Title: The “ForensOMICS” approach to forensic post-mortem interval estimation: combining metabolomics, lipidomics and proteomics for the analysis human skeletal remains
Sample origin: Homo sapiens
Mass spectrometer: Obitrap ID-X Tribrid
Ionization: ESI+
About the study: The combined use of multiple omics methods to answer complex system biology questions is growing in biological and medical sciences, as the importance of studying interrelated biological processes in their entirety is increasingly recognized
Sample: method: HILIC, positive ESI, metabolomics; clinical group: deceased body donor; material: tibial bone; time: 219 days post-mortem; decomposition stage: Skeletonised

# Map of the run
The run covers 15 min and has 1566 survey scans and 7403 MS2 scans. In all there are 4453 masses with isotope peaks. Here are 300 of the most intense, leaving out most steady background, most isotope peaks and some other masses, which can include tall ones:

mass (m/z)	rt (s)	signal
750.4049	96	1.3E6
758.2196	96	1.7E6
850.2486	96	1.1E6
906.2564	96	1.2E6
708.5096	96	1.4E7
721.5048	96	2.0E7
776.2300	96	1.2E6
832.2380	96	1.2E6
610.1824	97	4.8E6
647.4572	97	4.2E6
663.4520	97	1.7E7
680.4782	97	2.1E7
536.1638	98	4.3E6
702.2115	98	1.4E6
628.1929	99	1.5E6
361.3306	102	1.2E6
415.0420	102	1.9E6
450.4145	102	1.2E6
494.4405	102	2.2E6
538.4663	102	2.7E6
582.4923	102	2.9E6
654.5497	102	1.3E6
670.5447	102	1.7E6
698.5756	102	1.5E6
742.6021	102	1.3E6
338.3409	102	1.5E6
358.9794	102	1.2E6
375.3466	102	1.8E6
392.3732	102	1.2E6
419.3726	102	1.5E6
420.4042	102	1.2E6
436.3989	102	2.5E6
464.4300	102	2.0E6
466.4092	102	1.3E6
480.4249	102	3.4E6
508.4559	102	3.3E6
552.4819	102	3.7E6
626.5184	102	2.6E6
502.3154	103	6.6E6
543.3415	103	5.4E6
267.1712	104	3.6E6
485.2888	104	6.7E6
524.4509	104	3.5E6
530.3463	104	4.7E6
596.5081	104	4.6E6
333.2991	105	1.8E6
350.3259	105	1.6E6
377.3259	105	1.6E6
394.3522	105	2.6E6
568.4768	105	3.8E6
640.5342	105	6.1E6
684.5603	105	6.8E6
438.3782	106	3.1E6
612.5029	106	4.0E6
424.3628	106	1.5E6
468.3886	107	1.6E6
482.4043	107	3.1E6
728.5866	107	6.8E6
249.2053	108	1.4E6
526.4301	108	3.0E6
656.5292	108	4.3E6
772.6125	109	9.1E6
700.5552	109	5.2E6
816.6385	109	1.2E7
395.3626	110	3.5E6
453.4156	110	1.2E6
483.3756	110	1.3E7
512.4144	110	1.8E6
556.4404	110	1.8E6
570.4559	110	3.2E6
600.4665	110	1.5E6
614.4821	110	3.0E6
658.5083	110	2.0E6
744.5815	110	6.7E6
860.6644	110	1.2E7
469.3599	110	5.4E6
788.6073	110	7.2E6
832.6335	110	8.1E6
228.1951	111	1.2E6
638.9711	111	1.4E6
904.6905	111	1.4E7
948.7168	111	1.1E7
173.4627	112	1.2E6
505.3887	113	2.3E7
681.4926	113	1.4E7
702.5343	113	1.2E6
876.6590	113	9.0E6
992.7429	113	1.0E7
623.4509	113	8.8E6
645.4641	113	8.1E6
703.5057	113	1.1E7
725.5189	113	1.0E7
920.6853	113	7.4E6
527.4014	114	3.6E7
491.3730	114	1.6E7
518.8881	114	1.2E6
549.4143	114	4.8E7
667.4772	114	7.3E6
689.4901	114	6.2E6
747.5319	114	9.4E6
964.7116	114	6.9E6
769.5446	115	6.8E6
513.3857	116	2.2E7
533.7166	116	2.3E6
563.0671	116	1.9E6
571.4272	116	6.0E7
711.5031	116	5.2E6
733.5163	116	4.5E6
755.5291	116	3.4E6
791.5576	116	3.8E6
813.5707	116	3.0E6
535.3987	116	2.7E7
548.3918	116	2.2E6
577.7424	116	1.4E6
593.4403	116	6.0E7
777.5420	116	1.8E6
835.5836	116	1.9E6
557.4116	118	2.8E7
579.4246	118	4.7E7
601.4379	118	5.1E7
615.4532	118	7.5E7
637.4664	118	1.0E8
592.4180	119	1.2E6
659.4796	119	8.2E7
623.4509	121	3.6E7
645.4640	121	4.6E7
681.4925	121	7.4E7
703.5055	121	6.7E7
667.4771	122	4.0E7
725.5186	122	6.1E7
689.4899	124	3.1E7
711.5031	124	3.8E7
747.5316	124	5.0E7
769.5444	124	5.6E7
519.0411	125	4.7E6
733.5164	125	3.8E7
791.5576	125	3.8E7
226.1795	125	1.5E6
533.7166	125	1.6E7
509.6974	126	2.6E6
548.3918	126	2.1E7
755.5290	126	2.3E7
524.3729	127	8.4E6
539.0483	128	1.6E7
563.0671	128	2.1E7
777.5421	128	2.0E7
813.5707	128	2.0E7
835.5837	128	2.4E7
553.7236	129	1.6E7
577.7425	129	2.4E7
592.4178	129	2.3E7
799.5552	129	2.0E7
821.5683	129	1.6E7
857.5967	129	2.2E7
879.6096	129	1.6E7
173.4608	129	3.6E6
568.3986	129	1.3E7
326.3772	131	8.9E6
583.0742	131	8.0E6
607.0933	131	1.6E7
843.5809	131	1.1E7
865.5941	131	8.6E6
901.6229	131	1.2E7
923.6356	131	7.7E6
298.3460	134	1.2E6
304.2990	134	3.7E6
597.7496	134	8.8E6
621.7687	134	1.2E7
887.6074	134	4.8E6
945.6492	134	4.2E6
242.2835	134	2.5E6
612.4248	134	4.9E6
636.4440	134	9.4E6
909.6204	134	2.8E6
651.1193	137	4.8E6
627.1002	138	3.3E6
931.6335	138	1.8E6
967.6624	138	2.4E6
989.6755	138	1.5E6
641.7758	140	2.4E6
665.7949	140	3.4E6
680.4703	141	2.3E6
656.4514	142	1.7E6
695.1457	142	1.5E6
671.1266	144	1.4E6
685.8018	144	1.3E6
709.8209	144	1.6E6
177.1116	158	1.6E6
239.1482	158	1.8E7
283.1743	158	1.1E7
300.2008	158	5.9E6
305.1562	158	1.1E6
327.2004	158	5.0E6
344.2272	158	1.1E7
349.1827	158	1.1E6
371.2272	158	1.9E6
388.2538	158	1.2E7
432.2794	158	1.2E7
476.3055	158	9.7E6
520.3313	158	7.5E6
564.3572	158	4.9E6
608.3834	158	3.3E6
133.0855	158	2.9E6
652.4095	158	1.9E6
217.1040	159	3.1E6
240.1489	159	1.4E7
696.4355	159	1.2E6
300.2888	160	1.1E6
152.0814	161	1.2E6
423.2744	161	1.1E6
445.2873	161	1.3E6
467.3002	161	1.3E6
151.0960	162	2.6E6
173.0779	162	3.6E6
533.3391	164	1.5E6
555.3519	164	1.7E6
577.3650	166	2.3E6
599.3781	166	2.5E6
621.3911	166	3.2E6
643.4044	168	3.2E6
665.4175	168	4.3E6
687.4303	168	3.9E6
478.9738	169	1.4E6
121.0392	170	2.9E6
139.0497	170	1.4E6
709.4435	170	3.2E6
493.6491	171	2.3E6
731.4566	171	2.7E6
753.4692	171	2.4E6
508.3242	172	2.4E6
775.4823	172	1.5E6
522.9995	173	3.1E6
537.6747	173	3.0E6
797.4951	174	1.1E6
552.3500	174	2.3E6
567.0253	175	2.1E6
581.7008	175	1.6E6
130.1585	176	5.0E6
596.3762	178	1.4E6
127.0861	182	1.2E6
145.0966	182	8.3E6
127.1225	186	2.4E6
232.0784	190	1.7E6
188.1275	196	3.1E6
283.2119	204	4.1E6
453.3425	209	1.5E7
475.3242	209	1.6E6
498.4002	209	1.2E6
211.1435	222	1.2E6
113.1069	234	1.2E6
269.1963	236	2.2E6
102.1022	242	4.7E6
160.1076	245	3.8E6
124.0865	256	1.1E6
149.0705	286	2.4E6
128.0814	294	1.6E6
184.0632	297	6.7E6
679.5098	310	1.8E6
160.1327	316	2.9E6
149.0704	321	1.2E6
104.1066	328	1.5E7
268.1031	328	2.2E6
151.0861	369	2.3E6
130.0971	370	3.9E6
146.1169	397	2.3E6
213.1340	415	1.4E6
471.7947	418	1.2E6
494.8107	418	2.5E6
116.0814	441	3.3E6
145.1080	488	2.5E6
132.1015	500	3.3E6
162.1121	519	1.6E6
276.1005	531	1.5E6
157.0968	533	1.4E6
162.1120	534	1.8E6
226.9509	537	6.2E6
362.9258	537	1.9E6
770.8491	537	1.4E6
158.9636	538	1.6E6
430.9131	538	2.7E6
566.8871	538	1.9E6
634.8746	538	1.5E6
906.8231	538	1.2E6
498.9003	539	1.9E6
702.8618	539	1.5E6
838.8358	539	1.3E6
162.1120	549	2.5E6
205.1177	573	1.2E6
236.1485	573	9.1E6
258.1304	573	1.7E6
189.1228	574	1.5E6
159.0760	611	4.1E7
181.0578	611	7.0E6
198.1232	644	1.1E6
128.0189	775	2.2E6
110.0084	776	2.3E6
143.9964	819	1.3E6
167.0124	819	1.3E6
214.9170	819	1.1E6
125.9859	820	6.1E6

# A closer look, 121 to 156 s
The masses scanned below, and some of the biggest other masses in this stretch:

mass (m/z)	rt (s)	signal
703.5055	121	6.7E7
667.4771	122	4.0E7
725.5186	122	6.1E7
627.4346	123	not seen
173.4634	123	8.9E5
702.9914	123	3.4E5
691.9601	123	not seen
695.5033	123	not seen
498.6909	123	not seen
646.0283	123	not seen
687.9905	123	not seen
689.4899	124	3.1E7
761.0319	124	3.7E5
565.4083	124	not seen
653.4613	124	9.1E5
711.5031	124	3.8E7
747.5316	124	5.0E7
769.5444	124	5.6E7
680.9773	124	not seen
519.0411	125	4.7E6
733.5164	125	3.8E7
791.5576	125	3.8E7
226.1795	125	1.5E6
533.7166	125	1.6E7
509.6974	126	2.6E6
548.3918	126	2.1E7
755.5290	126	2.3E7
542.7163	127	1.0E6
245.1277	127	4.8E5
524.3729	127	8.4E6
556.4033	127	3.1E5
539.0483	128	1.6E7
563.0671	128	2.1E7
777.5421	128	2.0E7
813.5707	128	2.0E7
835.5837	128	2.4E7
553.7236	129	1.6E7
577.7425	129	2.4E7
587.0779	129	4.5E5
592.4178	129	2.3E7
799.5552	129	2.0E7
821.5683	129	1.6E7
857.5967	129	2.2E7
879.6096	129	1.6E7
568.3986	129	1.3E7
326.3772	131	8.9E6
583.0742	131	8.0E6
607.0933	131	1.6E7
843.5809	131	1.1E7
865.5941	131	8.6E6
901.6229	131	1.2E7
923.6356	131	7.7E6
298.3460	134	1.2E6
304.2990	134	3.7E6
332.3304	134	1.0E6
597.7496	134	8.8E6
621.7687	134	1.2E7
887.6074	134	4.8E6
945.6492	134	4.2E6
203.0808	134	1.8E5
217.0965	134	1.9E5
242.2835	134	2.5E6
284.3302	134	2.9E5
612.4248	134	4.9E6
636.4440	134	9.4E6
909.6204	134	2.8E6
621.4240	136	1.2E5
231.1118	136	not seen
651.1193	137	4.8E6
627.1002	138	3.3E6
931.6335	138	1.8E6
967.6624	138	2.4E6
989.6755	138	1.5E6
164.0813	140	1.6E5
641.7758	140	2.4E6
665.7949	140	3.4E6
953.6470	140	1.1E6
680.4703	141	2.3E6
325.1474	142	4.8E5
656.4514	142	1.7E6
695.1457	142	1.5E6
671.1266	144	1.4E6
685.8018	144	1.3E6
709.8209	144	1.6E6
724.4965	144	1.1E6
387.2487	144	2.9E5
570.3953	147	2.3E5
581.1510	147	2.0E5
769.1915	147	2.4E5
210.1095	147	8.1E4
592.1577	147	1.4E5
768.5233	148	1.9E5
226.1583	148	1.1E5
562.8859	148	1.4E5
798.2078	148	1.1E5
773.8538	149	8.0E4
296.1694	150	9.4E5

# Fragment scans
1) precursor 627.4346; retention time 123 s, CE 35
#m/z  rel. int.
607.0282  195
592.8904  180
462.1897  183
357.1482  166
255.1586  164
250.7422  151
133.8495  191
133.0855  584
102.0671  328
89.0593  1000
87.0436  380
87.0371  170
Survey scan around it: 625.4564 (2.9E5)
Best ion formula, uncertain: C37H59N2O6+. (p = 0.63).
Peak assignments: 87.0436: C4H7O2+ | 255.1586: C14H23O4+

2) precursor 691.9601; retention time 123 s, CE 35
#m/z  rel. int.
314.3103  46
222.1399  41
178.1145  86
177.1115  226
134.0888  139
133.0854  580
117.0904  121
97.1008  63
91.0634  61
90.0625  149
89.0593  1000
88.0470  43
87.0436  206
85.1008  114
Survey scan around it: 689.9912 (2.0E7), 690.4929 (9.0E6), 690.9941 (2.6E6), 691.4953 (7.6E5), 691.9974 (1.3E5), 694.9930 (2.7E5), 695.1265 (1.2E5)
Not annotated.

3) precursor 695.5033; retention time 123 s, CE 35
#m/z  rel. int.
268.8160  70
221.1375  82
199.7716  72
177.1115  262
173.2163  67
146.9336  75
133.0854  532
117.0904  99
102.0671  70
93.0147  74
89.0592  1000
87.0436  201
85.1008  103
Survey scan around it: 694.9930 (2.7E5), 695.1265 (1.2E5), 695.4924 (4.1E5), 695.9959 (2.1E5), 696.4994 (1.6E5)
Best ion formula, uncertain: C35H71N2O11+. Another ion of the same compound would help confirm this. (p = 0.51).
Peak assignments: 85.1008: C6H13+ | 87.0436: C4H7O2+ | 89.0592: C4H9O2+ | 117.0904: C6H13O2+ | 133.0854: C6H13O3+ | 177.1115: C8H17O4+ | 221.1375: C10H21O5+

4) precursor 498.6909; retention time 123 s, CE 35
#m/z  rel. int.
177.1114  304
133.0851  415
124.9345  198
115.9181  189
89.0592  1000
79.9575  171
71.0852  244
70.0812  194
Unknown.

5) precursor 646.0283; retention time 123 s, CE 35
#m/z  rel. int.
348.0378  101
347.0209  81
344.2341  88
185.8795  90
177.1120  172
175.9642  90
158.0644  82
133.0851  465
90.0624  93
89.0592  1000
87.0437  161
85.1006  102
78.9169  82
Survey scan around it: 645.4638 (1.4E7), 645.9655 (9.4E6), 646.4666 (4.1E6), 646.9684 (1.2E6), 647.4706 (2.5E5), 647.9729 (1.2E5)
No confident match or formula.

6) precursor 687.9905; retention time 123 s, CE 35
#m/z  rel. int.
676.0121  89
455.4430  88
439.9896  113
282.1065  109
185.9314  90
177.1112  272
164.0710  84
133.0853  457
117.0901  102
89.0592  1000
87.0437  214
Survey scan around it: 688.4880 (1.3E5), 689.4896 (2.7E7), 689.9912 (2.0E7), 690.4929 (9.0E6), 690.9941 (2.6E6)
Not annotated.

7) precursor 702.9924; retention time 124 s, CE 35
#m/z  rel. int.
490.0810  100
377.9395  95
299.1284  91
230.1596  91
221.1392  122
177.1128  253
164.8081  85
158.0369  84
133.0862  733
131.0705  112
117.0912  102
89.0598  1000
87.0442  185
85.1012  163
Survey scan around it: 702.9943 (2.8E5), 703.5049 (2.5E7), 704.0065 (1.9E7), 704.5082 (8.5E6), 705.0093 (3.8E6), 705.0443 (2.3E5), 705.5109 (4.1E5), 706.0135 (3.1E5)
No annotation. The spectrum may be mixed.

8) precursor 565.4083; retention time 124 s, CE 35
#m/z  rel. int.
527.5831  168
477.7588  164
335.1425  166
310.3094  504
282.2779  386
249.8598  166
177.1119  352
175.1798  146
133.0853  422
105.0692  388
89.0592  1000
Likely multiply charged ion. Another ion of the same compound would help confirm this. (p = 0.90)

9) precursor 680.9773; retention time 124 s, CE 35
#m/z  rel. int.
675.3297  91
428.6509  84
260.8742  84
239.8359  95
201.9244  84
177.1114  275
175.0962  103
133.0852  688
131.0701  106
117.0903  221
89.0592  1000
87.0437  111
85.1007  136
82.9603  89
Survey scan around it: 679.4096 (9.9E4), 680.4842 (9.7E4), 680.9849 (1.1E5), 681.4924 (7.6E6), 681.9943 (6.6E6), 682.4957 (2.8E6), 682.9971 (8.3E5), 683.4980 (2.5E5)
Not annotated.

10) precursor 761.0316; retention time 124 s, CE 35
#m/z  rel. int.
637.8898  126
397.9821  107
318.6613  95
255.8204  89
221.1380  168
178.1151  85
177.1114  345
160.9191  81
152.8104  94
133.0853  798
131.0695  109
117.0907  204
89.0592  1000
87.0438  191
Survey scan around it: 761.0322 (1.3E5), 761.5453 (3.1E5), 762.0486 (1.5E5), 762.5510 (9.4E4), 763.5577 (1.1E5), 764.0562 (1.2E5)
No confident match or formula. The spectrum may be mixed.

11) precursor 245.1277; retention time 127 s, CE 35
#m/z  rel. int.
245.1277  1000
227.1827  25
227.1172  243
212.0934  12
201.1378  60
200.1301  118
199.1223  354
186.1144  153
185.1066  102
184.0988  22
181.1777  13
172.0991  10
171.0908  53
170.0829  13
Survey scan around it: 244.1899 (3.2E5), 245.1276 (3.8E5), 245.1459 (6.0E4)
Ion C14H17N2O2+, likely [M+H]+ of C14H16N2O2; structure open. (p = 0.87).
Peak assignments: 171.0908: C11H11N2+ | 185.1066: C12H13N2+ | 186.1144: C12H14N2+• | 199.1223: C13H15N2+ | 200.1301: C13H16N2+• | 201.1378: C13H17N2+ | 227.1172: C14H15N2O+ | 245.1277: C14H17N2O2+ precursor

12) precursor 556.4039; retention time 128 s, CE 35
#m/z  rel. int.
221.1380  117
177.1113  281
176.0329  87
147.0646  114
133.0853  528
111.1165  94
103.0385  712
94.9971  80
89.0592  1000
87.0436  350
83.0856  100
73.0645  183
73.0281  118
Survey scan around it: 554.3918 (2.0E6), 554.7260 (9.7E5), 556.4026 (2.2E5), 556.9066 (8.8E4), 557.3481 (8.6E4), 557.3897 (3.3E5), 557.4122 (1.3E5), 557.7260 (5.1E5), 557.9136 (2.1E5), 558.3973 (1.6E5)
Best ion formula, uncertain: C27H58NO10+. (p = 0.73).
Peak assignments: 73.0281: C3H5O2+ | 73.0645: C4H9O+ | 83.0856: C6H11+ | 87.0436: C4H7O2+ | 89.0592: C4H9O2+ | 103.0385: C4H7O3+ | 111.1165: C8H15+ | 133.0853: C6H13O3+ | 147.0646: C6H11O4+ | 176.0329: C9H6NO3+ | 177.1113: C8H17O4+ | 221.1380: C10H21O5+
Chance of each structure for C27H54O10 [M+NH4]+: CCCCCCCCCCCOCCOCCOCCOCCOCCOCCOCCOCC(=O)O 0.41 | other 0.59

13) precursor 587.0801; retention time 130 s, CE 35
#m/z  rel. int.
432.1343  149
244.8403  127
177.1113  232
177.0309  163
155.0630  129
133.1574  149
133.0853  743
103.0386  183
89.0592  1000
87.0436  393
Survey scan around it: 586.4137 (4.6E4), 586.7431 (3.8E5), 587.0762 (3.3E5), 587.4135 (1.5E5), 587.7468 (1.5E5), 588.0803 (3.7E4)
Not annotated. The spectrum may be mixed.

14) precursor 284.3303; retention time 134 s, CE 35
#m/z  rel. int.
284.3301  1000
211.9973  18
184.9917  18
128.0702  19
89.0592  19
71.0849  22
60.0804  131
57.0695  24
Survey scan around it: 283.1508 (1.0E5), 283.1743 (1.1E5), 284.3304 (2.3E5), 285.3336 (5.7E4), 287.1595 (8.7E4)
Ion C19H42N+, likely [M]+ of C19H42N; structure open. (p = 0.96).
Peak assignments: 57.0695: C4H9+ | 60.0804: C3H10N+ | 71.0849: C5H11+ | 284.3301: C19H42N+ precursor
Chance of each structure for C19H42N [M]+: cetrimonium, CCCCCCCCCCCCCCCC[N+](C)(C)C 0.17 | other 0.83

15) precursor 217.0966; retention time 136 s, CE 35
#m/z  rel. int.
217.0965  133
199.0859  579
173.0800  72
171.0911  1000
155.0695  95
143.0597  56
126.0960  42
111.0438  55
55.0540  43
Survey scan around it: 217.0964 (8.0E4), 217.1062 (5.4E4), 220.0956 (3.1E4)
Ion C12H13N2O2+, likely [M+H]+ of C12H12N2O2; structure open. (p = 0.97).
Peak assignments: 55.0540: C4H7+ | 111.0438: C6H7O2+ | 143.0597: C9H7N2+ | 171.0911: C11H11N2+ | 199.0859: C12H11N2O+ | 217.0965: C12H13N2O2+ precursor
Chance of each structure for C12H12N2O2 [M+H]+: 3-(4-methylquinazolin-2-yl)propanoic acid, Cc1nc(CCC(=O)O)nc2ccccc12 0.16 | other 0.84

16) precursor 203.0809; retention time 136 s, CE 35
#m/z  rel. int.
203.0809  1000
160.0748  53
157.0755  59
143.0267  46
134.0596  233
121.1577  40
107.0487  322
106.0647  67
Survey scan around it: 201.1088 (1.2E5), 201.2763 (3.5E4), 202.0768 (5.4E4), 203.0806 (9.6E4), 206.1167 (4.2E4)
Ion C11H11N2O2+, likely [M+H]+ of C11H10N2O2; structure open. (p = 0.83).
Peak assignments: 106.0647: C7H8N+ | 107.0487: C7H7O+ | 134.0596: C8H8NO+ | 157.0755: C10H9N2+ | 160.0748: C10H10NO+ | 203.0809: C11H11N2O2+ precursor
Chance of each structure for C11H10N2O2 [M+H]+: 4-[(4-hydroxyphenyl)methylidene]-2-methyl-1H-imidazol-5-one, CC1=NC(=Cc2ccc(O)cc2)C(=O)N1 0.48 | 5-(4-hydroxyphenyl)-2-methyl-1H-pyrimidin-6-one, Cc1ncc(-c2ccc(O)cc2)c(=O)[nH]1 0.05 | other 0.47

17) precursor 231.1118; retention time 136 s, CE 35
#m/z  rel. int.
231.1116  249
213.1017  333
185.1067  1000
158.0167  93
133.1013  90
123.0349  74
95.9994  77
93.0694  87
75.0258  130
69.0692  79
Ion C13H15N2O2+, likely [M+H]+ of C13H14N2O2; structure open. (p = 0.88).
Peak assignments: 69.0692: C5H9+ | 93.0694: C7H9+ | 133.1013: C10H13+ | 185.1067: C12H13N2+ | 213.1017: C13H13N2O+ | 231.1116: C13H15N2O2+ precursor

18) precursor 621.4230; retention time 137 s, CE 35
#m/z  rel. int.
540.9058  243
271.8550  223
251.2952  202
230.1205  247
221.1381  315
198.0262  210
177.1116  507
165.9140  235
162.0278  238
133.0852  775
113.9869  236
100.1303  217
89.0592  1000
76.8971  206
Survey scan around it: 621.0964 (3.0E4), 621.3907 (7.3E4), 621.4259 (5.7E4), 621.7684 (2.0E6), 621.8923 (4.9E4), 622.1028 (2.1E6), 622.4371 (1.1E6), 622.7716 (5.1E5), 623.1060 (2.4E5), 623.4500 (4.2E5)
Unknown. The spectrum may be mixed.

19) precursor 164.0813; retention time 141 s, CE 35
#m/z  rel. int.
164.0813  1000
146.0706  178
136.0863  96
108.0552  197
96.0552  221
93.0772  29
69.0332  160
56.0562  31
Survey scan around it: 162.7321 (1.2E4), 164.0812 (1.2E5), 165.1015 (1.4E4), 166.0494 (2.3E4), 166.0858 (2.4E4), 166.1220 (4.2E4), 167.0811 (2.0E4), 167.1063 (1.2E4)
Ion formula C8H10N3O+; adduct and structure open. (p = 1.00).
Peak assignments: 69.0332: C4H5O+ | 96.0552: C4H6N3+ | 108.0552: C5H6N3+ | 136.0863: C7H10N3+ | 146.0706: C8H8N3+ | 164.0813: C8H10N3O+ precursor

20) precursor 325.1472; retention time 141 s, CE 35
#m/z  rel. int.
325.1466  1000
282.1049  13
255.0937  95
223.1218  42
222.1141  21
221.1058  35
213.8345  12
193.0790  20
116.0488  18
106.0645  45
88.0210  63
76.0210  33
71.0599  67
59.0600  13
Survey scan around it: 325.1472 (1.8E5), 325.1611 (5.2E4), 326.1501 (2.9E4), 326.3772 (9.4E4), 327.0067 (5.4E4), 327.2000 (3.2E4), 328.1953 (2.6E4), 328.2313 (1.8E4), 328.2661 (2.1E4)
Ion C18H21N4S+, likely [M+H]+ of C18H20N4S; structure open. (p = 0.89).
Peak assignments: 59.0600: C2H7N2+ | 71.0599: C3H7N2+ | 76.0210: C2H6NS+ | 88.0210: C3H6NS+ | 106.0645: C7H8N+ | 116.0488: C8H6N+ | 193.0790: C10H13N2S+ | 221.1058: C15H13N2+ | 222.1141: C15H14N2+• | 223.1218: C15H15N2+ | 255.0937: C15H15N2S+ | 282.1049: C16H16N3S+ | 325.1466: C18H21N4S+ precursor

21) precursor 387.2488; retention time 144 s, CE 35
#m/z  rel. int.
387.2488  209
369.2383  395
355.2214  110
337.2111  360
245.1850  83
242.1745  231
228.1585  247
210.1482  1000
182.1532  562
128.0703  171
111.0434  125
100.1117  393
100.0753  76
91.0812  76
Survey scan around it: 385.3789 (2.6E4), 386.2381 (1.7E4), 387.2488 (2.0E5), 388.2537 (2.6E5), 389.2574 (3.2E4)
Mass differences fit H2O to 369.2383, CH4O to 355.2214.

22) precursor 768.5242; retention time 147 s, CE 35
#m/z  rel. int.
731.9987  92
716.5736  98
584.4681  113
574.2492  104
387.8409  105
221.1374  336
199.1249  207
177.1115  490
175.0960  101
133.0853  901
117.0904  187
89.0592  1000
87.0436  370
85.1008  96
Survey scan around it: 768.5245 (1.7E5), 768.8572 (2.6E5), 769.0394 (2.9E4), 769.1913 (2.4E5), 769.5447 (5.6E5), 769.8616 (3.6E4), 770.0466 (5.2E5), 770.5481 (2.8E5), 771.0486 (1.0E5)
No confident match or formula. The spectrum may be mixed.

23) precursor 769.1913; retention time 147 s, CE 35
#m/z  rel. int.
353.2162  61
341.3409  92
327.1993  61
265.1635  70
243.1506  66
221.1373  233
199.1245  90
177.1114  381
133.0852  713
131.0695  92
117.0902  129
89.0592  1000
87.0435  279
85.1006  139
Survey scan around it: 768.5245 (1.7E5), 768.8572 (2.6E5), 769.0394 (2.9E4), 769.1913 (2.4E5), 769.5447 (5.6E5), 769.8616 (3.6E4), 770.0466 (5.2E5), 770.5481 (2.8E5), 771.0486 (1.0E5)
Not annotated. The spectrum may be mixed.

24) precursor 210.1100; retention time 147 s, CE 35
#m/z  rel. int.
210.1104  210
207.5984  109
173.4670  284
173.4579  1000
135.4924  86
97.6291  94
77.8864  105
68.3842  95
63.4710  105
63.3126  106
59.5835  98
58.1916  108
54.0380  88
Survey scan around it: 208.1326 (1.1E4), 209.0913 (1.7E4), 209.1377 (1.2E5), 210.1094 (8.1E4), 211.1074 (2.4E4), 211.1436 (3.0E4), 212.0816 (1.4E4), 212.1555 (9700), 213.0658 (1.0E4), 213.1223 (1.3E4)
Best ion formula, uncertain: C9H17NNaO3+. This scan alone may not settle the call. Much of the strong signal is not assigned to this ion.

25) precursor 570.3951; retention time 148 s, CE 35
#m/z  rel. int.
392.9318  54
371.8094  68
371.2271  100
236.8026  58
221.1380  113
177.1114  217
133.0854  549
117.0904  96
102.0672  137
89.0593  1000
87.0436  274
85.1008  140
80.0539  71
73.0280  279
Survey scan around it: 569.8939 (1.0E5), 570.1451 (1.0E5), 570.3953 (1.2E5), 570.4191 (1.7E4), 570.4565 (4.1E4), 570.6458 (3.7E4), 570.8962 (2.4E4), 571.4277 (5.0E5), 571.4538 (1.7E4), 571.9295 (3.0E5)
Not annotated. The spectrum may be mixed.

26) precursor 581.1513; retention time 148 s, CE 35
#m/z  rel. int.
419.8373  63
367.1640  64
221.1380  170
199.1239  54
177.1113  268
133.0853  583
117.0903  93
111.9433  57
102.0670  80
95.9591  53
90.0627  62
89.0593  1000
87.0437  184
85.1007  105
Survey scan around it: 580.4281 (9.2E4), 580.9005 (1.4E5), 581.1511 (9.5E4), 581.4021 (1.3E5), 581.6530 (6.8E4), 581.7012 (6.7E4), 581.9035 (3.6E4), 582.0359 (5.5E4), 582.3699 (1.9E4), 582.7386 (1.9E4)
No confident match or formula. The spectrum may be mixed.

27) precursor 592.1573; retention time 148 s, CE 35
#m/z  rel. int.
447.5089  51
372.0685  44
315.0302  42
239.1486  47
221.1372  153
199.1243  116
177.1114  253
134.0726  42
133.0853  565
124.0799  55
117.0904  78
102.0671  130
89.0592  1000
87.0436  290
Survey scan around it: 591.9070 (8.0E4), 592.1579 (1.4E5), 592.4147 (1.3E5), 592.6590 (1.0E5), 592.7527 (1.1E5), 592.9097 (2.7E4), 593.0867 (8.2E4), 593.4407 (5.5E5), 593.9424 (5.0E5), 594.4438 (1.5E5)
No annotation. The spectrum may be mixed.

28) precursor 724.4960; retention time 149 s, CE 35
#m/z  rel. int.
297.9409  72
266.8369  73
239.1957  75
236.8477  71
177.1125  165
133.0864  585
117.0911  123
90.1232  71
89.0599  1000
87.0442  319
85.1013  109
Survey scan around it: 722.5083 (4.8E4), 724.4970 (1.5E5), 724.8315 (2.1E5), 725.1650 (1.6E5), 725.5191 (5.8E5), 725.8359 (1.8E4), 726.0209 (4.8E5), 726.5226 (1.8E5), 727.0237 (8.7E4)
Likely multiply charged ion. Another ion of the same compound would help confirm this. (p = 0.90) The spectrum may be mixed.

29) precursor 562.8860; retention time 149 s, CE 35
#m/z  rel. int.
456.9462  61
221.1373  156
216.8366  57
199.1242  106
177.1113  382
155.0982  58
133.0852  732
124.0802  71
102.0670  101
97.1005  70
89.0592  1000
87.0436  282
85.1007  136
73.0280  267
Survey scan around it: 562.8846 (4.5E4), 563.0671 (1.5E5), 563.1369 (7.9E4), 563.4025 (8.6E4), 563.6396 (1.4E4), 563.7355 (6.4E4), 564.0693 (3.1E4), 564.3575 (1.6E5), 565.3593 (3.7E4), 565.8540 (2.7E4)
Unknown. The spectrum may be mixed.

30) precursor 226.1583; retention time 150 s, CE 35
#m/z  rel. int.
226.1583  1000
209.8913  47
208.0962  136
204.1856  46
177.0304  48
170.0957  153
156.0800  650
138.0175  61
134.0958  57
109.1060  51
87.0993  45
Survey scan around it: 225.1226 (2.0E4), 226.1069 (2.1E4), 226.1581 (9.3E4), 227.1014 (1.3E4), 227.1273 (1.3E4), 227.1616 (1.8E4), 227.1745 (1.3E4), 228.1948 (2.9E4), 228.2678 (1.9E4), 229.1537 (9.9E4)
Ion formula C16H20N+; adduct and structure open. (p = 0.99).
Peak assignments: 134.0958: C9H12N+ | 156.0800: C11H10N+ | 170.0957: C12H12N+ | 226.1583: C16H20N+ precursor

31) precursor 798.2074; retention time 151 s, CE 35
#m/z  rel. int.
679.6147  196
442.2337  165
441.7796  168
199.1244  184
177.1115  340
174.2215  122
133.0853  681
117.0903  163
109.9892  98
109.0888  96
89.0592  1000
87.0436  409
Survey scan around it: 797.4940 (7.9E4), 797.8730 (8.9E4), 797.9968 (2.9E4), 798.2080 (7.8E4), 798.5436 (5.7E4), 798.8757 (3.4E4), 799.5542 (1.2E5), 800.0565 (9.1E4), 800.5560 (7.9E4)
No confident match or formula. The spectrum may be mixed.

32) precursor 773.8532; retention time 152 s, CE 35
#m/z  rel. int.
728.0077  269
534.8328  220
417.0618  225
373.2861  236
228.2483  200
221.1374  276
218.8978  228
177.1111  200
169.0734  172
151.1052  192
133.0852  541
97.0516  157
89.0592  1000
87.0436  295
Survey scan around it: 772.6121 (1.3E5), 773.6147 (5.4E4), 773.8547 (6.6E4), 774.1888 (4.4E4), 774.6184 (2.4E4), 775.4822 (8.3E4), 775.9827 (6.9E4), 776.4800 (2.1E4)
Unassigned. The spectrum may be mixed.

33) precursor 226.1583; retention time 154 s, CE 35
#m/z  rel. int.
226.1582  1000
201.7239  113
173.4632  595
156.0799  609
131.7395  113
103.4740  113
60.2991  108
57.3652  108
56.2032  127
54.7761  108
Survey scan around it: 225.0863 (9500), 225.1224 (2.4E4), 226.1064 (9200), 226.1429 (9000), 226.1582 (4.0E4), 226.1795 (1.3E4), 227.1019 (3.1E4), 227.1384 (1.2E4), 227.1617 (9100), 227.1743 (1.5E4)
Ion formula C16H20N+; adduct and structure open. This scan alone may not settle the call.

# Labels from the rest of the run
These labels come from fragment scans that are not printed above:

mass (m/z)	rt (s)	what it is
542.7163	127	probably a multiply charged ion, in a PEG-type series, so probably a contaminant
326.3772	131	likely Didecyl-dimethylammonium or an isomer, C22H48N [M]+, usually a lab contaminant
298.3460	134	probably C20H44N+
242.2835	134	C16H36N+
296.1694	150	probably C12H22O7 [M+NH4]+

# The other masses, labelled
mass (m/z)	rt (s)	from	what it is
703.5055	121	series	probably a PEG-type polymer or detergent, one of a series 44.026 Da apart in neutral mass
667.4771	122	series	probably a PEG-type polymer or detergent, one of a series 44.026 Da apart in neutral mass
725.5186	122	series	probably a PEG-type polymer or detergent, one of a series 44.026 Da apart in neutral mass
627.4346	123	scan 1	tentatively C37H59N2O6+ (not in the survey scan, so doubtful)
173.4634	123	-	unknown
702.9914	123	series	probably a PEG-type polymer or detergent, one of a series 44.026 Da apart in neutral mass
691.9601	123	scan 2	unknown
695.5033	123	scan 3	tentatively C35H71N2O11+ (not in the survey scan, so doubtful)
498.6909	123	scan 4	unknown
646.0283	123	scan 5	unknown
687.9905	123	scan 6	unknown
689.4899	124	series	probably a PEG-type polymer or detergent, one of a series 44.026 Da apart in neutral mass
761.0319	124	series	probably a PEG-type polymer or detergent, one of a series 44.026 Da apart in neutral mass
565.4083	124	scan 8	probably a multiply charged ion (not in the survey scan, so doubtful)
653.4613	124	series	probably a PEG-type polymer or detergent, one of a series 44.026 Da apart in neutral mass
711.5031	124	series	probably a PEG-type polymer or detergent, one of a series 44.026 Da apart in neutral mass
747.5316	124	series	probably a PEG-type polymer or detergent, one of a series 44.026 Da apart in neutral mass
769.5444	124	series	probably a PEG-type polymer or detergent, one of a series 44.026 Da apart in neutral mass
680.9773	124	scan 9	unknown
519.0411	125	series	probably a PEG-type polymer or detergent, one of a series 44.026 Da apart in neutral mass
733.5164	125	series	probably a PEG-type polymer or detergent, one of a series 44.026 Da apart in neutral mass
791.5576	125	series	probably a PEG-type polymer or detergent, one of a series 44.026 Da apart in neutral mass
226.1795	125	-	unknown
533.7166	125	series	probably a PEG-type polymer or detergent, one of a series 44.026 Da apart in neutral mass
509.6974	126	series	probably a PEG-type polymer or detergent, one of a series 44.026 Da apart in neutral mass
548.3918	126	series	probably a PEG-type polymer or detergent, one of a series 44.026 Da apart in neutral mass
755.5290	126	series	probably a PEG-type polymer or detergent, one of a series 44.026 Da apart in neutral mass
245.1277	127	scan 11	probably C14H16N2O2 [M+H]+
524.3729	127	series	probably a PEG-type polymer or detergent, one of a series 44.026 Da apart in neutral mass
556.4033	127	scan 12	tentatively C27H58NO10+, in a PEG-type series, so probably a contaminant
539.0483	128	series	probably a PEG-type polymer or detergent, one of a series 44.026 Da apart in neutral mass
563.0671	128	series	probably a PEG-type polymer or detergent, one of a series 44.026 Da apart in neutral mass
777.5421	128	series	probably a PEG-type polymer or detergent, one of a series 44.026 Da apart in neutral mass
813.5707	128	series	probably a PEG-type polymer or detergent, one of a series 44.026 Da apart in neutral mass
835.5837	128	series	probably a PEG-type polymer or detergent, one of a series 44.026 Da apart in neutral mass
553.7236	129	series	probably a PEG-type polymer or detergent, one of a series 44.026 Da apart in neutral mass
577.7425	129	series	probably a PEG-type polymer or detergent, one of a series 44.026 Da apart in neutral mass
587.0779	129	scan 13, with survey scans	probably an isotope peak of 586.7415
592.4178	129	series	probably a PEG-type polymer or detergent, one of a series 44.026 Da apart in neutral mass
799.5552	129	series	probably a PEG-type polymer or detergent, one of a series 44.026 Da apart in neutral mass
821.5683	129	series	probably a PEG-type polymer or detergent, one of a series 44.026 Da apart in neutral mass
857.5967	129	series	probably a PEG-type polymer or detergent, one of a series 44.026 Da apart in neutral mass
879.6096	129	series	probably a PEG-type polymer or detergent, one of a series 44.026 Da apart in neutral mass
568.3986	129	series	probably a PEG-type polymer or detergent, one of a series 44.026 Da apart in neutral mass
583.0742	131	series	probably a PEG-type polymer or detergent, one of a series 44.026 Da apart in neutral mass
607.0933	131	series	probably a PEG-type polymer or detergent, one of a series 44.026 Da apart in neutral mass
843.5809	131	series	probably a PEG-type polymer or detergent, one of a series 44.026 Da apart in neutral mass
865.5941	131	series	probably a PEG-type polymer or detergent, one of a series 44.026 Da apart in neutral mass
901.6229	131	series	probably a PEG-type polymer or detergent, one of a series 44.026 Da apart in neutral mass
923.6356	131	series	probably a PEG-type polymer or detergent, one of a series 44.026 Da apart in neutral mass
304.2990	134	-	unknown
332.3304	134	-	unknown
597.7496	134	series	probably a PEG-type polymer or detergent, one of a series 44.026 Da apart in neutral mass
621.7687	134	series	probably a PEG-type polymer or detergent, one of a series 44.026 Da apart in neutral mass
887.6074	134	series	probably a PEG-type polymer or detergent, one of a series 44.026 Da apart in neutral mass
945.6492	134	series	probably a PEG-type polymer or detergent, one of a series 44.026 Da apart in neutral mass
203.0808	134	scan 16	probably C11H10N2O2 [M+H]+
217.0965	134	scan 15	probably C12H12N2O2 [M+H]+
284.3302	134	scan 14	probably C19H42N [M]+
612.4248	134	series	probably a PEG-type polymer or detergent, one of a series 44.026 Da apart in neutral mass
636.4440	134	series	probably a PEG-type polymer or detergent, one of a series 44.026 Da apart in neutral mass
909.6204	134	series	probably a PEG-type polymer or detergent, one of a series 44.026 Da apart in neutral mass
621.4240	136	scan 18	unknown
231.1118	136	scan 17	probably C13H14N2O2 [M+H]+ (not in the survey scan, so doubtful)
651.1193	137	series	probably a PEG-type polymer or detergent, one of a series 44.026 Da apart in neutral mass
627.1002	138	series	probably a PEG-type polymer or detergent, one of a series 44.026 Da apart in neutral mass
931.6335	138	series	probably a PEG-type polymer or detergent, one of a series 44.026 Da apart in neutral mass
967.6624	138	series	probably a PEG-type polymer or detergent, one of a series 44.026 Da apart in neutral mass
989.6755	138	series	probably a PEG-type polymer or detergent, one of a series 44.026 Da apart in neutral mass
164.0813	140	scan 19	C8H10N3O+
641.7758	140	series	probably a PEG-type polymer or detergent, one of a series 44.026 Da apart in neutral mass
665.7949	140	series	probably a PEG-type polymer or detergent, one of a series 44.026 Da apart in neutral mass
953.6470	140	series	probably a PEG-type polymer or detergent, one of a series 44.026 Da apart in neutral mass
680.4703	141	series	probably a PEG-type polymer or detergent, one of a series 44.026 Da apart in neutral mass
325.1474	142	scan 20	probably C18H20N4S [M+H]+
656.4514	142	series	probably a PEG-type polymer or detergent, one of a series 44.026 Da apart in neutral mass
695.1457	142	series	probably a PEG-type polymer or detergent, one of a series 44.026 Da apart in neutral mass
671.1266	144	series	probably a PEG-type polymer or detergent, one of a series 44.026 Da apart in neutral mass
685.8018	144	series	probably a PEG-type polymer or detergent, one of a series 44.026 Da apart in neutral mass
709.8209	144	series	probably a PEG-type polymer or detergent, one of a series 44.026 Da apart in neutral mass
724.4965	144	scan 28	probably a multiply charged ion, in a PEG-type series, so probably a contaminant
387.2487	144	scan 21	unknown
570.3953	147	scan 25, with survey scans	probably an isotope peak of 569.8939
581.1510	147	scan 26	unknown
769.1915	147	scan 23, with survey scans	probably an isotope peak of 768.5233
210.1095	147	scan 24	tentatively C9H17NNaO3+ (the spectrum may be mixed)
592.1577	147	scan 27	unknown
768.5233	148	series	probably a PEG-type polymer or detergent, one of a series 44.026 Da apart in neutral mass
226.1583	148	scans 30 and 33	C16H20N+
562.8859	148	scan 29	unknown
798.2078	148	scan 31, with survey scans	probably an isotope peak of 797.8731
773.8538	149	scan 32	unknown